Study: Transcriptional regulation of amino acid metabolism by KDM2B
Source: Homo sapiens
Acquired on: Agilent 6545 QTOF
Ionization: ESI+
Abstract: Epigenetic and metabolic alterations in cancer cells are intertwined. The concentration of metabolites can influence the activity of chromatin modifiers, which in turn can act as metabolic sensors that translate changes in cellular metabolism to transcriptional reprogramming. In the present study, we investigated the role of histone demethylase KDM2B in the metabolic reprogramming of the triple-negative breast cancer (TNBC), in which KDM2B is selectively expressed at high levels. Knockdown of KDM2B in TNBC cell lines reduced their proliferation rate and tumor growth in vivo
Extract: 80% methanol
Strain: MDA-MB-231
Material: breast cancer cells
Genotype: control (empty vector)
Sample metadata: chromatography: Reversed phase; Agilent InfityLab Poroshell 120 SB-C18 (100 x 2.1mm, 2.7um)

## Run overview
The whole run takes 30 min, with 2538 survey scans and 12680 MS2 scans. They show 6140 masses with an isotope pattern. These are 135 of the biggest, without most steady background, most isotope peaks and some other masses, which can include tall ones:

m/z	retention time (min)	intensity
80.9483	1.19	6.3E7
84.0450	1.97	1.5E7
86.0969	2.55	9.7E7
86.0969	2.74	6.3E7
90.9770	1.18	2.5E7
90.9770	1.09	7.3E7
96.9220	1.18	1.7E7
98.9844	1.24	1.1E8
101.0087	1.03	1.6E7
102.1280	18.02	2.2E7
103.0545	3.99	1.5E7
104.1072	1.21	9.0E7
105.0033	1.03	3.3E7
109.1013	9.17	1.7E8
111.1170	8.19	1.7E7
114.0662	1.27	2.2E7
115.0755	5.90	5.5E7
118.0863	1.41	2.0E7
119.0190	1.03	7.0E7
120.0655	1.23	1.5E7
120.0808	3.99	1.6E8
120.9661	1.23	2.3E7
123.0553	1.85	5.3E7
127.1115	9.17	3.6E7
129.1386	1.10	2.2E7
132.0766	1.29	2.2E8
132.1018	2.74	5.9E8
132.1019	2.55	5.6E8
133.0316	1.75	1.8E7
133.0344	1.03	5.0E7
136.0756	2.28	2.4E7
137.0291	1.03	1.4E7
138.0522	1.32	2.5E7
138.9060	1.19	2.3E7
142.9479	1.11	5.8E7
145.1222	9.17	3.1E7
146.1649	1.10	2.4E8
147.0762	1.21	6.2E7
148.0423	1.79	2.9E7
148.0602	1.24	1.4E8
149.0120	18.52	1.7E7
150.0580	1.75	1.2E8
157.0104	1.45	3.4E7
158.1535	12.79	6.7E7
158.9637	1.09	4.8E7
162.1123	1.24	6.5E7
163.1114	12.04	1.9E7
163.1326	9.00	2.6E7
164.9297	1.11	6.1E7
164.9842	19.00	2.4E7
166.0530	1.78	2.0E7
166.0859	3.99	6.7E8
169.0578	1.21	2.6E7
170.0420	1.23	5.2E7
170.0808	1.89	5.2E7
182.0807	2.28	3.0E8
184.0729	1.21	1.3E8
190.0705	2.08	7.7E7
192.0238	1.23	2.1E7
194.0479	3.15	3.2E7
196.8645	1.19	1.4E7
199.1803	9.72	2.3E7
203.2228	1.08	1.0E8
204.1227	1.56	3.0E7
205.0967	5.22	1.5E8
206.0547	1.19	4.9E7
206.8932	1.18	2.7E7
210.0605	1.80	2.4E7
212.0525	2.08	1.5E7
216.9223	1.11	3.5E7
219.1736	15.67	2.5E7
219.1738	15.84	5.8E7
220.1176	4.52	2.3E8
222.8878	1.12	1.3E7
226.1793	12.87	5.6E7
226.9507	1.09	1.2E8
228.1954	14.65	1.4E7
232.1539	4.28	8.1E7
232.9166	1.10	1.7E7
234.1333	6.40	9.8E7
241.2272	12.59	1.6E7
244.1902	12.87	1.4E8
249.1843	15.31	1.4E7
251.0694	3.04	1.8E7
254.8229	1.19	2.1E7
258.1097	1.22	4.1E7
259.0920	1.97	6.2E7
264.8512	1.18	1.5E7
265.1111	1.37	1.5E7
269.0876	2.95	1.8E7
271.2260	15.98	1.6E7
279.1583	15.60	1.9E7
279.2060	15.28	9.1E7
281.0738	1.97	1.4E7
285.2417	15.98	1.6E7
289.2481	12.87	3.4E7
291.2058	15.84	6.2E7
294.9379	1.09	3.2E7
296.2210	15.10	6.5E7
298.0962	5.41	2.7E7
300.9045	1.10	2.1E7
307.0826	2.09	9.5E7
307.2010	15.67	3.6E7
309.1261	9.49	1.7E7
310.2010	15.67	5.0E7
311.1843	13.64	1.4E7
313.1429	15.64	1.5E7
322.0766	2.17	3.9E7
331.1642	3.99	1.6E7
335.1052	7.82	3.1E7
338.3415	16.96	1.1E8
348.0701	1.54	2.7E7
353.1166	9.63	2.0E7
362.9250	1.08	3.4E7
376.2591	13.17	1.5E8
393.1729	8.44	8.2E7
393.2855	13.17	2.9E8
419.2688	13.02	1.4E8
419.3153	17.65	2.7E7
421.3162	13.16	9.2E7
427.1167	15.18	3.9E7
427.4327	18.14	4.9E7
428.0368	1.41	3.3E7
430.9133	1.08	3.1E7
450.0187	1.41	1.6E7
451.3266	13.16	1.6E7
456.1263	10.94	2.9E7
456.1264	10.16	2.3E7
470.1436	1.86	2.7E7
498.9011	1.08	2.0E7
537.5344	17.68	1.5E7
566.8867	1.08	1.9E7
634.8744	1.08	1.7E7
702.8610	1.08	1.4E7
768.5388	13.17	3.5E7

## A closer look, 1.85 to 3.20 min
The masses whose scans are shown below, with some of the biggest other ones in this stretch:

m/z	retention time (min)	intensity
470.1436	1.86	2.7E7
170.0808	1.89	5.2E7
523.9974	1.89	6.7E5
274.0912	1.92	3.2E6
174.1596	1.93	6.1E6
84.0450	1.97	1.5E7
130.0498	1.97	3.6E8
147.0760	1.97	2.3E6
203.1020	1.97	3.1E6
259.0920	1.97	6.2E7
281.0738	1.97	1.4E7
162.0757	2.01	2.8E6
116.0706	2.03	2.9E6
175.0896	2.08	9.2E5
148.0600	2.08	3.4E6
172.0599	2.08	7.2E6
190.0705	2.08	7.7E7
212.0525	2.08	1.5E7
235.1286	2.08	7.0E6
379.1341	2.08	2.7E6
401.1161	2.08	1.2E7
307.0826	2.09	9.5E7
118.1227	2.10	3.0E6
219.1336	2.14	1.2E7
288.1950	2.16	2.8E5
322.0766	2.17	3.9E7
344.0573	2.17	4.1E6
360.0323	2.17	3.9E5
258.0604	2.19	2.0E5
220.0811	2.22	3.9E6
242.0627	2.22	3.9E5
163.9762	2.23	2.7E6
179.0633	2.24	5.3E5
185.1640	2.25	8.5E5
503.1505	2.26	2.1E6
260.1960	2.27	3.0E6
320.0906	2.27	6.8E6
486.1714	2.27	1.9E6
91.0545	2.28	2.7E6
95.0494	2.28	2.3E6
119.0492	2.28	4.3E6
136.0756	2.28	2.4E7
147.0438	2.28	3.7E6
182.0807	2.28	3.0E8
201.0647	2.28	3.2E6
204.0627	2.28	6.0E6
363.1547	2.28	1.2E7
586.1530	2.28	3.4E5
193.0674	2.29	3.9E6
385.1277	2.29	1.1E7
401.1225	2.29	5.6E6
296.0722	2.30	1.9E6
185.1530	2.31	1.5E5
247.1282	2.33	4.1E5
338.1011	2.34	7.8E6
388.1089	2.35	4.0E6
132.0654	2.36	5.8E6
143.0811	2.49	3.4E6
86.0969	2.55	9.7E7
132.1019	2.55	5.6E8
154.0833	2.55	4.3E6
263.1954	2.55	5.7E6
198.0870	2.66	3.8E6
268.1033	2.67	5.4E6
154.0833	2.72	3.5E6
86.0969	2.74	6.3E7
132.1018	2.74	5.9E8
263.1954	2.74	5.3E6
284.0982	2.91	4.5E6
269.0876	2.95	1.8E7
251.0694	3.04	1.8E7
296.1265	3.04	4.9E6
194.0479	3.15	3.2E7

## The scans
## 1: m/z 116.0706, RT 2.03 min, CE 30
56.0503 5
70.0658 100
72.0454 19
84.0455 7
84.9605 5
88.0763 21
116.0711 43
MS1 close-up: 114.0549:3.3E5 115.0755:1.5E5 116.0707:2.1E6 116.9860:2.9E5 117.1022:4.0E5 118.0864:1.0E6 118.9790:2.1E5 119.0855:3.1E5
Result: The ion is C5H10NO2+. Possibly formed in the source. Estimated probability 1.00.
Peaks: 116.0711 C5H10NO2+ (precursor); 88.0763 C4H10NO+; 84.0455 C4H6NO+; 72.0454 C3H6NO+; 70.0658 C4H8N+; 56.0503 C3H6N+

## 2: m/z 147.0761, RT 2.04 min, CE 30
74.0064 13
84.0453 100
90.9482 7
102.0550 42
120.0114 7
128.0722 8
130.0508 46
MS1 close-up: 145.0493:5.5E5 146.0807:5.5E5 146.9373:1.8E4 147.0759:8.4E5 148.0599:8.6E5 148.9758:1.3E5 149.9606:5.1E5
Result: [M+H]+ of C5H10N2O3, probably Glutamine, NC(=O)CCC(N)C(=O)O. Estimated probability 0.90.
Peaks: 130.0508 C5H8NO3+; 102.0550 C4H8NO2+; 84.0453 C4H6NO+
Possible structures for C5H10N2O3 [M+H]+ (probability): Glutamine, NC(=O)CCC(N)C(=O)O (0.90); something else (0.10)

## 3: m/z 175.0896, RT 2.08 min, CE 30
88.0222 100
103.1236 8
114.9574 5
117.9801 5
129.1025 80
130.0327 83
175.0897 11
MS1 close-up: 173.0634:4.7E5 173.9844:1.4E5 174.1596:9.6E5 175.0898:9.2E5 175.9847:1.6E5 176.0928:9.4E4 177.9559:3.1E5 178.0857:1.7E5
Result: The ion is C7H15N2OS+. Estimated probability 0.92.
Peaks: 175.0897 C7H15N2OS+ (precursor); 130.0327 C5H8NOS+; 129.1025 C6H13N2O+; 103.1236 C5H15N2+; 88.0222 C3H6NS+
Possible structures for C7H14N2OS [M+H]+ (probability): N,N-dimethylmorpholine-4-carbothioamide, CN(C)C(=S)N1CCOCC1 (0.06); S-(2-aminoethyl) pyrrolidine-2-carbothioate, NCCSC(=O)C1CCCN1 (0.04); something else (0.90)

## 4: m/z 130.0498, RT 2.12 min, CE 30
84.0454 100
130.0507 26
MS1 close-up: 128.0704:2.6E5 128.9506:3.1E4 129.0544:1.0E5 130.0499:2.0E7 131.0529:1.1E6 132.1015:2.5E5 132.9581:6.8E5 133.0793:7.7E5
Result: Elutes with scan 2, and together they fit one molecule, C5H10N2O3, as [M+H]+ there and [M+H-NH3]+ here. The ion is then C5H8NO3+.
Peaks: 130.0507 C5H8NO3+ (precursor); 84.0454 C4H6NO+

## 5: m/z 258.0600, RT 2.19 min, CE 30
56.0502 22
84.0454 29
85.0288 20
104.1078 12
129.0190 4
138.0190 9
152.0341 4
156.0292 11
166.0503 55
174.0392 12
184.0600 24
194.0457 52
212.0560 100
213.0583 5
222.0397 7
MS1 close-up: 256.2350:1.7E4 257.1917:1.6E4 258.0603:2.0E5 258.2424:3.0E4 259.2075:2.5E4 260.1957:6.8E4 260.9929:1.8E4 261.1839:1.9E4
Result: Likely formula C10H11NO7 ([M+H]+, ion C10H12NO7+). Estimated probability 0.75.
Peaks: 222.0397 C10H8NO5+; 212.0560 C9H10NO5+; 194.0457 C9H8NO4+; 166.0503 C8H8NO3+; 156.0292 C6H6NO4+; 152.0341 C7H6NO3+; 138.0190 C6H4NO3+; 129.0190 C5H5O4+; 85.0288 C4H5O2+; 84.0454 C4H6NO+; 56.0502 C3H6N+

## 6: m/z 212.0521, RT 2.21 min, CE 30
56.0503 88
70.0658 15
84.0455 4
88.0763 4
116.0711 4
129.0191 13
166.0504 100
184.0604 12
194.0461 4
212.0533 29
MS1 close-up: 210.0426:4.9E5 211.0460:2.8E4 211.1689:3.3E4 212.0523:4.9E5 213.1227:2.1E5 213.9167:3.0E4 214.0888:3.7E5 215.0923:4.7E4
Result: Best ion formula, uncertain: C7H11NNaO5+. This ion alone may not settle the call. Estimated probability 0.68.
Peaks: 212.0533 C7H11NNaO5+ (precursor); 129.0191 C5H5O4+; 116.0711 C5H10NO2+; 88.0763 C4H10NO+; 84.0455 C4H6NO+; 70.0658 C4H8N+; 56.0503 C3H6N+

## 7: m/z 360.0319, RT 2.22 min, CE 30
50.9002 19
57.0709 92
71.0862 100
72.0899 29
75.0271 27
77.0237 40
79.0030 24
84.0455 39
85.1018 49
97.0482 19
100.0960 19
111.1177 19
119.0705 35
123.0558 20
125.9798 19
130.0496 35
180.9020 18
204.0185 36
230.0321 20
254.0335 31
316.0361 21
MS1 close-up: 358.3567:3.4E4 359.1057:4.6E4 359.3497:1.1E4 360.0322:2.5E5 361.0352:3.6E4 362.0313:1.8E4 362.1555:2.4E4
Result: Likely formula C11H15NO10 ([M+K]+, ion C11H15KNO10+). This ion alone may not settle the call. Estimated probability 0.88.
Peaks: 204.0185 C9H9KO3+•; 130.0496 C5H8NO3+; 119.0705 C5H11O3+; 85.1018 C6H13+; 84.0455 C4H6NO+; 77.0237 C2H5O3+; 71.0862 C5H11+; 57.0709 C4H9+

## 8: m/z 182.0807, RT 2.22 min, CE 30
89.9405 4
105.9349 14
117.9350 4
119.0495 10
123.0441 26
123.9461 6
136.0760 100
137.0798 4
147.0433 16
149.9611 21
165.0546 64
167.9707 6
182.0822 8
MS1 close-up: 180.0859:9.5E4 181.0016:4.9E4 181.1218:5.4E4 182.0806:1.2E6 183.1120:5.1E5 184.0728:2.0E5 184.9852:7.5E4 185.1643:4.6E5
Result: Best structure, with high confidence: Tyrosine, NC(Cc1ccc(O)cc1)C(=O)O (C9H11NO3, [M+H]+). Estimated probability 1.00.
Peaks: 182.0822 C9H12NO3+ (precursor); 165.0546 C9H9O3+; 136.0760 C8H10NO+ tyrosine immonium; 123.0441 C7H7O2+; 119.0495 C8H7O+
Possible structures for C9H11NO3 [M+H]+ (probability): Tyrosine, NC(Cc1ccc(O)cc1)C(=O)O (1.00); something else (0.00)

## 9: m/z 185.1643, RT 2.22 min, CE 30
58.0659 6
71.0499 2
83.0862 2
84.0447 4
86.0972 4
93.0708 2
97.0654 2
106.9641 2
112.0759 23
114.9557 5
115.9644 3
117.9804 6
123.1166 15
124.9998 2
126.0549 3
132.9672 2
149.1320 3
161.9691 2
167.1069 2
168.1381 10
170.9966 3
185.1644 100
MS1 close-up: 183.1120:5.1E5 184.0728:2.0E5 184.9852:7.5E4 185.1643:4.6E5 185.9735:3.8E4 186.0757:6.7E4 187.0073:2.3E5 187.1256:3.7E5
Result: Best ion formula, uncertain: C10H21N2O+. Estimated probability 0.81.
Peaks: 185.1644 C10H21N2O+ (precursor); 168.1381 C10H18NO+; 123.1166 C9H15+; 112.0759 C6H10NO+; 97.0654 C6H9O+; 93.0708 C7H9+; 86.0972 C5H12N+; 84.0447 C4H6NO+; 83.0862 C6H11+; 71.0499 C4H7O+; 58.0659 C3H8N+

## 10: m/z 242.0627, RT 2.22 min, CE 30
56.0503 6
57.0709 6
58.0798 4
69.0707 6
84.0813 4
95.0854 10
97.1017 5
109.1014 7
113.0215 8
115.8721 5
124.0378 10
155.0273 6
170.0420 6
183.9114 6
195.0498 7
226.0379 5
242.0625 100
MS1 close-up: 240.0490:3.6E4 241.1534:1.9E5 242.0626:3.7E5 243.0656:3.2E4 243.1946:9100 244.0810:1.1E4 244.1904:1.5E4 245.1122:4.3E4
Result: Best ion formula, uncertain: C8H13NNaO6+. Estimated probability 0.61.
Peaks: 242.0625 C8H13NNaO6+ (precursor); 170.0420 C5H9NNaO4+; 124.0378 C4H7NNaO2+; 113.0215 C3H6NaO3+; 95.0854 C7H11+; 84.0813 C5H10N+; 69.0707 C5H9+; 57.0709 C4H9+; 56.0503 C3H6N+

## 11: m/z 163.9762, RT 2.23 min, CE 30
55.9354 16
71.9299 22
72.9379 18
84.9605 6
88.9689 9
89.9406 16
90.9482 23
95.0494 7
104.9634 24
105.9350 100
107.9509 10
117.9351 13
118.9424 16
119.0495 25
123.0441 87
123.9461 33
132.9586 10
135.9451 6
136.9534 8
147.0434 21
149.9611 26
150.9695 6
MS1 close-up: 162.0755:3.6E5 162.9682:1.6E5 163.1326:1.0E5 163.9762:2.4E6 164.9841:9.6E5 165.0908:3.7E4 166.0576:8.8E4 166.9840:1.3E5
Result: Reads as inorganic or metal-containing ion. Estimated probability 0.80.

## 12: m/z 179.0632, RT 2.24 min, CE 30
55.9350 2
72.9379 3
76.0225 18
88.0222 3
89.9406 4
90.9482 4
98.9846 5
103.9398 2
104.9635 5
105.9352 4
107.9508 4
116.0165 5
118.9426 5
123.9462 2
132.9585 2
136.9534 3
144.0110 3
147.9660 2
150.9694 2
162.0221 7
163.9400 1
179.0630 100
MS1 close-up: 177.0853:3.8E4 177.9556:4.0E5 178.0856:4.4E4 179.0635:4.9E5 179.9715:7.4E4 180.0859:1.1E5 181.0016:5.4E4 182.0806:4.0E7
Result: Reads as inorganic or metal-containing ion. This scan alone may not settle the call. Estimated probability 0.78.

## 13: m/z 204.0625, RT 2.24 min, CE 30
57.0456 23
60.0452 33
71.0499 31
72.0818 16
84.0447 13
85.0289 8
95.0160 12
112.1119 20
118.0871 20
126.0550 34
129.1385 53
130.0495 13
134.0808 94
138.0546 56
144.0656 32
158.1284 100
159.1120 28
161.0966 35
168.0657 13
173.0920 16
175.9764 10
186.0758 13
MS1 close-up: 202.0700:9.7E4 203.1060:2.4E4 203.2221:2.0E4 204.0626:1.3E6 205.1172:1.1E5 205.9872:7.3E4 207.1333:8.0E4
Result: Elutes with scan 8, and together they fit one molecule, C9H11NO3, as [M+H]+ there and [M+Na]+ here. That would make the ion C9H11NNaO3+.

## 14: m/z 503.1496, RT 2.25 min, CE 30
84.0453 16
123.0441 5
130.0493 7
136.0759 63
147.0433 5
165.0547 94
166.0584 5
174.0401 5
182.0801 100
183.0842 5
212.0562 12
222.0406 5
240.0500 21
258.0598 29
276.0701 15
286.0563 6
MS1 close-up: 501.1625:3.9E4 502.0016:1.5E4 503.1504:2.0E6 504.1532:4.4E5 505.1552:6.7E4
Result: Best ion formula, uncertain: C20H27N2O13+. Estimated probability 0.58.
Peaks: 286.0563 C11H12NO8+; 222.0406 C10H8NO5+; 212.0562 C9H10NO5+; 174.0401 C6H8NO5+; 165.0547 C9H9O3+; 136.0759 C8H10NO+; 123.0441 C7H7O2+; 84.0453 C4H6NO+
Possible structures for C20H26N2O13 [M+H]+ (probability): O=C(O)CCC(NC(=O)C(O)C(O)C(O)C(O)C(=O)O)C(=O)NC(Cc1ccc(O)cc1)C(=O)O (in silico) (0.13); something else (0.87)

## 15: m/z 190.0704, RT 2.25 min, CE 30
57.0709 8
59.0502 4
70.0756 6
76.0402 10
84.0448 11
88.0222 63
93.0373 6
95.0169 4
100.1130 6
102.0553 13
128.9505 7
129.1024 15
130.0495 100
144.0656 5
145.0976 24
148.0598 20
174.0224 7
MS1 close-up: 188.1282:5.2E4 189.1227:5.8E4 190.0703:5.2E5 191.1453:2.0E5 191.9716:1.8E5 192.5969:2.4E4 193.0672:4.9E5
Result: Elutes with scan 6, and together they fit one molecule, C7H11NO5, as [M+Na]+ there and [M+H]+ here. That would make the ion C7H12NO5+.
Peaks: 144.0656 C6H10NO3+; 130.0495 C5H8NO3+; 102.0553 C4H8NO2+; 84.0448 C4H6NO+; 76.0402 C2H6NO2+; 59.0502 C3H7O+; 57.0709 C4H9+

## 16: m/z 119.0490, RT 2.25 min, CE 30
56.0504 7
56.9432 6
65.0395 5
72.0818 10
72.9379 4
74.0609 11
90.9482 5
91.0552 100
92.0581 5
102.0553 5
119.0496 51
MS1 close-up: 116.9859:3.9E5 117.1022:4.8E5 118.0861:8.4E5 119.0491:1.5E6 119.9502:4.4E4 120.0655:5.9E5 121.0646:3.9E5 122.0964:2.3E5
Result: Best ion formula, uncertain: C8H7O+. Estimated probability 0.68.
Peaks: 119.0496 C8H7O+ (precursor); 91.0552 C7H7+; 65.0395 C5H5+

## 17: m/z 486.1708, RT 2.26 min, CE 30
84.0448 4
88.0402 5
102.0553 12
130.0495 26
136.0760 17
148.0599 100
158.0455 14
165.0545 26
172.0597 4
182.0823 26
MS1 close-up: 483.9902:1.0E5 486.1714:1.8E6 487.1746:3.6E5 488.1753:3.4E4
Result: Low-mass fragments fit 158.0455 C6H8NO4+, 136.0760 C8H10NO+, 102.0553 C4H8NO2+. No confident formula. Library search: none.

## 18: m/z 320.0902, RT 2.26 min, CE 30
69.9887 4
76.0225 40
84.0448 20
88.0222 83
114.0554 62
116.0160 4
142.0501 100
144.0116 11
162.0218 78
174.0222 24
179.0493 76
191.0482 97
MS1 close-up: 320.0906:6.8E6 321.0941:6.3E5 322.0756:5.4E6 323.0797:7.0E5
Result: Likely formula C11H17N3O6S ([M+H]+, ion C11H18N3O6S+). Estimated probability 0.86.
Peaks: 191.0482 C6H11N2O3S+; 179.0493 C5H11N2O3S+; 174.0222 C6H8NO3S+; 144.0116 C5H6NO2S+; 142.0501 C6H8NO3+; 116.0160 C4H6NOS+; 114.0554 C5H8NO2+; 88.0222 C3H6NS+; 84.0448 C4H6NO+; 76.0225 C2H6NS+
Possible structures for C11H17N3O6S [M+H]+ (probability): NC(CSCN1C(=O)CCC1C(=O)O)C(=O)NCC(=O)O (0.19); something else (0.81)

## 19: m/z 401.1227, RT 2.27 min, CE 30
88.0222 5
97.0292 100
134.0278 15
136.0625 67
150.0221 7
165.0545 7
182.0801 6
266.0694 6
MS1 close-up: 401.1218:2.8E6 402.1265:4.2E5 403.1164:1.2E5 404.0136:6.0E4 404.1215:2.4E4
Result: [M+H]+ of C14H20N6O6S; best candidate, uncertain: Nc1ncnc2c1ncn2C1OC(CS(=O)CCC(N)C(=O)O)C(O)C1O. Estimated probability 0.64. Likely class: 5'-deoxyribonucleosides.
Peaks: 266.0694 C9H16NO6S+; 165.0545 C9H9O3+; 150.0221 C4H8NO3S+; 136.0625 C5H6N5+; 134.0278 C4H8NO2S+; 97.0292 C5H5O2+; 88.0222 C3H6NS+
Possible structures for C14H20N6O6S [M+H]+ (probability): Nc1ncnc2c1ncn2C1OC(CS(=O)CCC(N)C(=O)O)C(O)C1O (0.64); something else (0.36)

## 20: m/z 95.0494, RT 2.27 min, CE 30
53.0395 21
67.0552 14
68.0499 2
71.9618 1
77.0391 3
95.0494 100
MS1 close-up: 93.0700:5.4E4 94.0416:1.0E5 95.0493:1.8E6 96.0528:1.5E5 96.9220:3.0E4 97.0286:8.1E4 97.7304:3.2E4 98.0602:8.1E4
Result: Mass differences fit H2O to 77.0391, CO to 67.0552, C2H2O to 53.0395. Low-mass fragments fit 77.0391 C6H5+. No confident formula. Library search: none.

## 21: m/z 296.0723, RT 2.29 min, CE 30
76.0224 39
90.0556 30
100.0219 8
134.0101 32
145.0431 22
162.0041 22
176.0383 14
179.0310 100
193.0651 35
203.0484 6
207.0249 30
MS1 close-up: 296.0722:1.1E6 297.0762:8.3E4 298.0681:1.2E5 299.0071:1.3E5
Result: [M+H]+ of C9H17N3O4S2; a weak lead is Cys-Cys-Ala, CC(NC(=O)C(CS)NC(=O)C(N)CS)C(=O)O or something close to it. Estimated probability 0.61. Likely class: Carboxylic acids and derivatives.
Peaks: 203.0484 C7H11N2O3S+; 193.0651 C6H13N2O3S+; 179.0310 C5H11N2OS2+; 176.0383 C6H10NO3S+; 162.0041 C5H8NOS2+; 145.0431 C5H9N2OS+; 134.0101 C4H8NS2+; 100.0219 C4H6NS+; 90.0556 C3H8NO2+; 76.0224 C2H6NS+

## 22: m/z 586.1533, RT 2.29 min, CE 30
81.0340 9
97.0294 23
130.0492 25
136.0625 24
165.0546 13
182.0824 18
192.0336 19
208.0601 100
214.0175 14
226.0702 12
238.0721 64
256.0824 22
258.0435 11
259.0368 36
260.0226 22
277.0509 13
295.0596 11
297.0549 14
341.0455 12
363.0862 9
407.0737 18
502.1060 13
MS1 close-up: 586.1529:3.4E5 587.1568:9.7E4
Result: Low-mass fragments fit 136.0625 C5H6N5+, 81.0340 C5H5O+. No confident formula. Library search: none.

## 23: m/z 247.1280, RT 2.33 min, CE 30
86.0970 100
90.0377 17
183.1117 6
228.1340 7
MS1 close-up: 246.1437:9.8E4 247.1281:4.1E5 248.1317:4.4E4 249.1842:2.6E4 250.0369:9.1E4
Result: Likely formula C10H18N2O5 ([M+H]+, ion C10H19N2O5+). Estimated probability 0.95.
Peaks: 86.0970 C5H12N+
Possible structures for C10H18N2O5 [M+H]+ (probability): Ile-Asp, CCC(C)C(N)C(=O)NC(CC(=O)O)C(=O)O (0.14); Leu-Asp, CC(C)CC(N)C(=O)NC(CC(=O)O)C(=O)O (0.12); Asp-Ile, CCC(C)C(NC(=O)C(N)CC(=O)O)C(=O)O (0.03); something else (0.71)

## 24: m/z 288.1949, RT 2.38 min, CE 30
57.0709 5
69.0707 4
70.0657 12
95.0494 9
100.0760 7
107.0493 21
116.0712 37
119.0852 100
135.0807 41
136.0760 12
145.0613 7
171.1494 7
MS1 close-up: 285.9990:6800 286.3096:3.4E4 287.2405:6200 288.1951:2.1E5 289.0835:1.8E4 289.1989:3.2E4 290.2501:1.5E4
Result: The ion is C18H26NO2+. Estimated probability 1.00.
Peaks: 135.0807 C9H11O+; 119.0852 C9H11+; 107.0493 C7H7O+; 95.0494 C6H7O+; 69.0707 C5H9+; 57.0709 C4H9+

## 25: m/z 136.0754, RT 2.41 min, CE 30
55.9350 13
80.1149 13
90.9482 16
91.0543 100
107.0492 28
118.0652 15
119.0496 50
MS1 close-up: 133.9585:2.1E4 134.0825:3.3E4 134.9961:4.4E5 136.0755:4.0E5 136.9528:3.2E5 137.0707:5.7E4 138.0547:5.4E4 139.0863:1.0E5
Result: Comes out with scan 8, which has this ion among its fragments, so it may be a piece formed before the scan. Going by this scan only: The ion is C8H10NO+. Estimated probability 1.00.
Peaks: 119.0496 C8H7O+; 118.0652 C8H8N+; 107.0492 C7H7O+; 91.0543 C7H7+

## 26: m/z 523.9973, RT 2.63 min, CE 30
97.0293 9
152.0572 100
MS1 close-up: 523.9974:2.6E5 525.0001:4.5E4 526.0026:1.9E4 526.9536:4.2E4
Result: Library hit: Guanosine triphosphate; C10H16N5O14P3; [M+H]+; Nc1nc2c(ncn2C2OC(COP(=O)(O)OP(=O)(O)OP(=O)(O)O)C(O)C2O)c(=O)[nH]1.
Peaks: 152.0572 C5H6N5O+ protonated guanine; 97.0293 C5H5O2+

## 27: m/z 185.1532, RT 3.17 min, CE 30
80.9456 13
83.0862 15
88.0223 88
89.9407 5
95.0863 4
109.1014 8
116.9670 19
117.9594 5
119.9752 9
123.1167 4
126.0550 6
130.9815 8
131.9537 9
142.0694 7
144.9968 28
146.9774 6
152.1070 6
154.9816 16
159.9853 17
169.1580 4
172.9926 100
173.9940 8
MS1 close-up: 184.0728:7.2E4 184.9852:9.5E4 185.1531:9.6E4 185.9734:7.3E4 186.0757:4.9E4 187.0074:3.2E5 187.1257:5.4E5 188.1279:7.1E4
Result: Best ion formula, uncertain: C11H21O2+. Much of the strong signal is not assigned to this ion.

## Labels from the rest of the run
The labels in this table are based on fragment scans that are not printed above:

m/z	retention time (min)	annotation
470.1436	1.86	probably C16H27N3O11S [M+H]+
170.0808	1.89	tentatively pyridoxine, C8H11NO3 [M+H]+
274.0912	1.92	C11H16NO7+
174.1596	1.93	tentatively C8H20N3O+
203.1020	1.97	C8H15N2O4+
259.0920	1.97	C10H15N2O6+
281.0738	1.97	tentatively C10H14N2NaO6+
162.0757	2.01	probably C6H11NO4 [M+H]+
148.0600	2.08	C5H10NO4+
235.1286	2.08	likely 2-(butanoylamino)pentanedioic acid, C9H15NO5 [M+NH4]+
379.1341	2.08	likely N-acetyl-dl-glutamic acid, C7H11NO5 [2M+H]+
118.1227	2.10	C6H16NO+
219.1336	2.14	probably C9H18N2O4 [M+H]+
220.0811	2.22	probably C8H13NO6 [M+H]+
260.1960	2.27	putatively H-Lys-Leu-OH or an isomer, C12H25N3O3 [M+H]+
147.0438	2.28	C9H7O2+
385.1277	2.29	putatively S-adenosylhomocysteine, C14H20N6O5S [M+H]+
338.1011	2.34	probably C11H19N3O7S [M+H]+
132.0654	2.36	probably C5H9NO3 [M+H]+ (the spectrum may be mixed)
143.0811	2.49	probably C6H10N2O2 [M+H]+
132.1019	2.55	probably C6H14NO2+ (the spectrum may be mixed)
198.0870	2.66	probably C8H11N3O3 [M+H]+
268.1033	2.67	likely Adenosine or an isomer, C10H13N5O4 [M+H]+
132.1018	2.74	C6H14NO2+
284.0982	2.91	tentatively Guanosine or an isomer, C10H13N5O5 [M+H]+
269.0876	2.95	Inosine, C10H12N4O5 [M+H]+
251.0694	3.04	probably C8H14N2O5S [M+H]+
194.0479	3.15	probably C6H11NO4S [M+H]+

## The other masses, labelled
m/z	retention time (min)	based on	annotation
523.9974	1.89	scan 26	putatively Guanosine triphosphate, C10H16N5O14P3 [M+H]+
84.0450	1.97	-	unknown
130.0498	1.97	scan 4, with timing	probably [M+H-NH3]+ of the molecule that gives 147.0760 (likely Glutamine)
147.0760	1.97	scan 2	likely Glutamine, C5H10N2O3 [M+H]+
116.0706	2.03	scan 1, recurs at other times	C5H10NO2+ (perhaps background, or a peak's tail)
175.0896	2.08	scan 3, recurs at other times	C7H15N2OS+ (perhaps background, or a peak's tail)
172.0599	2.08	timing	probably [M+H-H2O]+ of the molecule that gives 379.1341 (likely N-acetyl-dl-glutamic acid)
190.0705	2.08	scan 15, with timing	probably [M+H]+ of the molecule that gives 379.1341 (likely N-acetyl-dl-glutamic acid)
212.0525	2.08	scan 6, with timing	probably [M+Na]+ of the molecule that gives 379.1341 (likely N-acetyl-dl-glutamic acid)
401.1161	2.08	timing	probably [2M+Na]+ of the molecule that gives 379.1341 (likely N-acetyl-dl-glutamic acid)
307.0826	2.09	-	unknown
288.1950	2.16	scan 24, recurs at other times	C18H26NO2+ (perhaps background, or a peak's tail)
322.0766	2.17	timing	probably [M+H]+ of the molecule that gives 360.0323 (C11H15NO10)
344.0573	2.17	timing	probably [M+Na]+ of the molecule that gives 360.0323 (C11H15NO10)
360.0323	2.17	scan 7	probably C11H15NO10 [M+K]+
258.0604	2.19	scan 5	probably C10H11NO7 [M+H]+
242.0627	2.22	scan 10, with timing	probably [M+Na]+ of the molecule that gives 220.0811 (C8H13NO6)
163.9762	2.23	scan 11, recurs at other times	probably an inorganic or metal-containing ion (perhaps background, or a peak's tail)
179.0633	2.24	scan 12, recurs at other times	probably an inorganic or metal-containing ion (perhaps background, or a peak's tail)
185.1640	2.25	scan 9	tentatively C10H21N2O+
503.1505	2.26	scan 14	tentatively C20H27N2O13+
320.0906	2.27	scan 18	probably C11H17N3O6S [M+H]+
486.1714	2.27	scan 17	unknown
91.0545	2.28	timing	probably an in-source fragment of the molecule that gives 119.0492 (tentatively C8H7O+)
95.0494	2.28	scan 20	unknown
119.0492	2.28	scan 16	tentatively C8H7O+
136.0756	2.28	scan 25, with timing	C8H10NO+, probably an in-source fragment of the molecule that gives 182.0807 (Tyrosine)
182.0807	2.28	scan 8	Tyrosine, C9H11NO3 [M+H]+
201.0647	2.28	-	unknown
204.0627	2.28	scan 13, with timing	probably [M+Na]+ of the molecule that gives 182.0807 (Tyrosine)
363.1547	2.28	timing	probably [2M+H]+ of the molecule that gives 182.0807 (Tyrosine)
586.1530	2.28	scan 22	unknown
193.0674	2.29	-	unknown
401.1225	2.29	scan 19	tentatively Nc1ncnc2c1ncn2C1OC(CS(=O)CCC(N)C(=O)O)C(O)C1O, C14H20N6O6S [M+H]+
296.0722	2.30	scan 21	tentatively Cys-Cys-Ala or an isomer, C9H17N3O4S2 [M+H]+
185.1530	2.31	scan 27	tentatively C11H21O2+ (the spectrum may be mixed)
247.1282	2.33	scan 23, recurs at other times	probably C10H18N2O5 [M+H]+ (perhaps background, or a peak's tail)
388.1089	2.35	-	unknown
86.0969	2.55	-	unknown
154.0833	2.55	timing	probably [M+Na]+ of the molecule that gives 132.1019 (C6H13NO2)
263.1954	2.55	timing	probably [2M+H]+ of the molecule that gives 132.1019 (C6H13NO2)
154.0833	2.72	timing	probably [M+Na]+ of the molecule that gives 132.1018 (C6H13NO2)
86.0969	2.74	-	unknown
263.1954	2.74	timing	probably [2M+H]+ of the molecule that gives 132.1018 (C6H13NO2)
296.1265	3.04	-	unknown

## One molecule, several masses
- At 1.97 min, 2 masses probably come from one molecule, likely Glutamine (C5H10N2O3): 147.0760 [M+H]+ and 130.0498 [M+H-NH3]+.
- At 2.08 min, 5 masses probably come from one molecule, likely N-acetyl-dl-glutamic acid (C7H11NO5): 379.1341 [2M+H]+, 190.0705 [M+H]+, 212.0525 [M+Na]+, 172.0599 [M+H-H2O]+ and 401.1161 [2M+Na]+.
- At 2.17 min, 3 masses probably come from one molecule, C11H15NO10: 360.0323 [M+K]+, 322.0766 [M+H]+ and 344.0573 [M+Na]+.
- At 2.22 min, 2 masses probably come from one molecule, C8H13NO6: 220.0811 [M+H]+ and 242.0627 [M+Na]+.
- At 2.28 min, 4 masses probably come from one molecule, Tyrosine (C9H11NO3): 182.0807 [M+H]+, 204.0627 [M+Na]+, 363.1547 [2M+H]+ and 136.0756 fragment.
- At 2.55 min, 3 masses probably come from one molecule, C6H13NO2: 132.1019 [M+H]+, 154.0833 [M+Na]+ and 263.1954 [2M+H]+.
- At 2.74 min, 3 masses probably come from one molecule, C6H13NO2: 132.1018 [M+H]+, 154.0833 [M+Na]+ and 263.1954 [2M+H]+.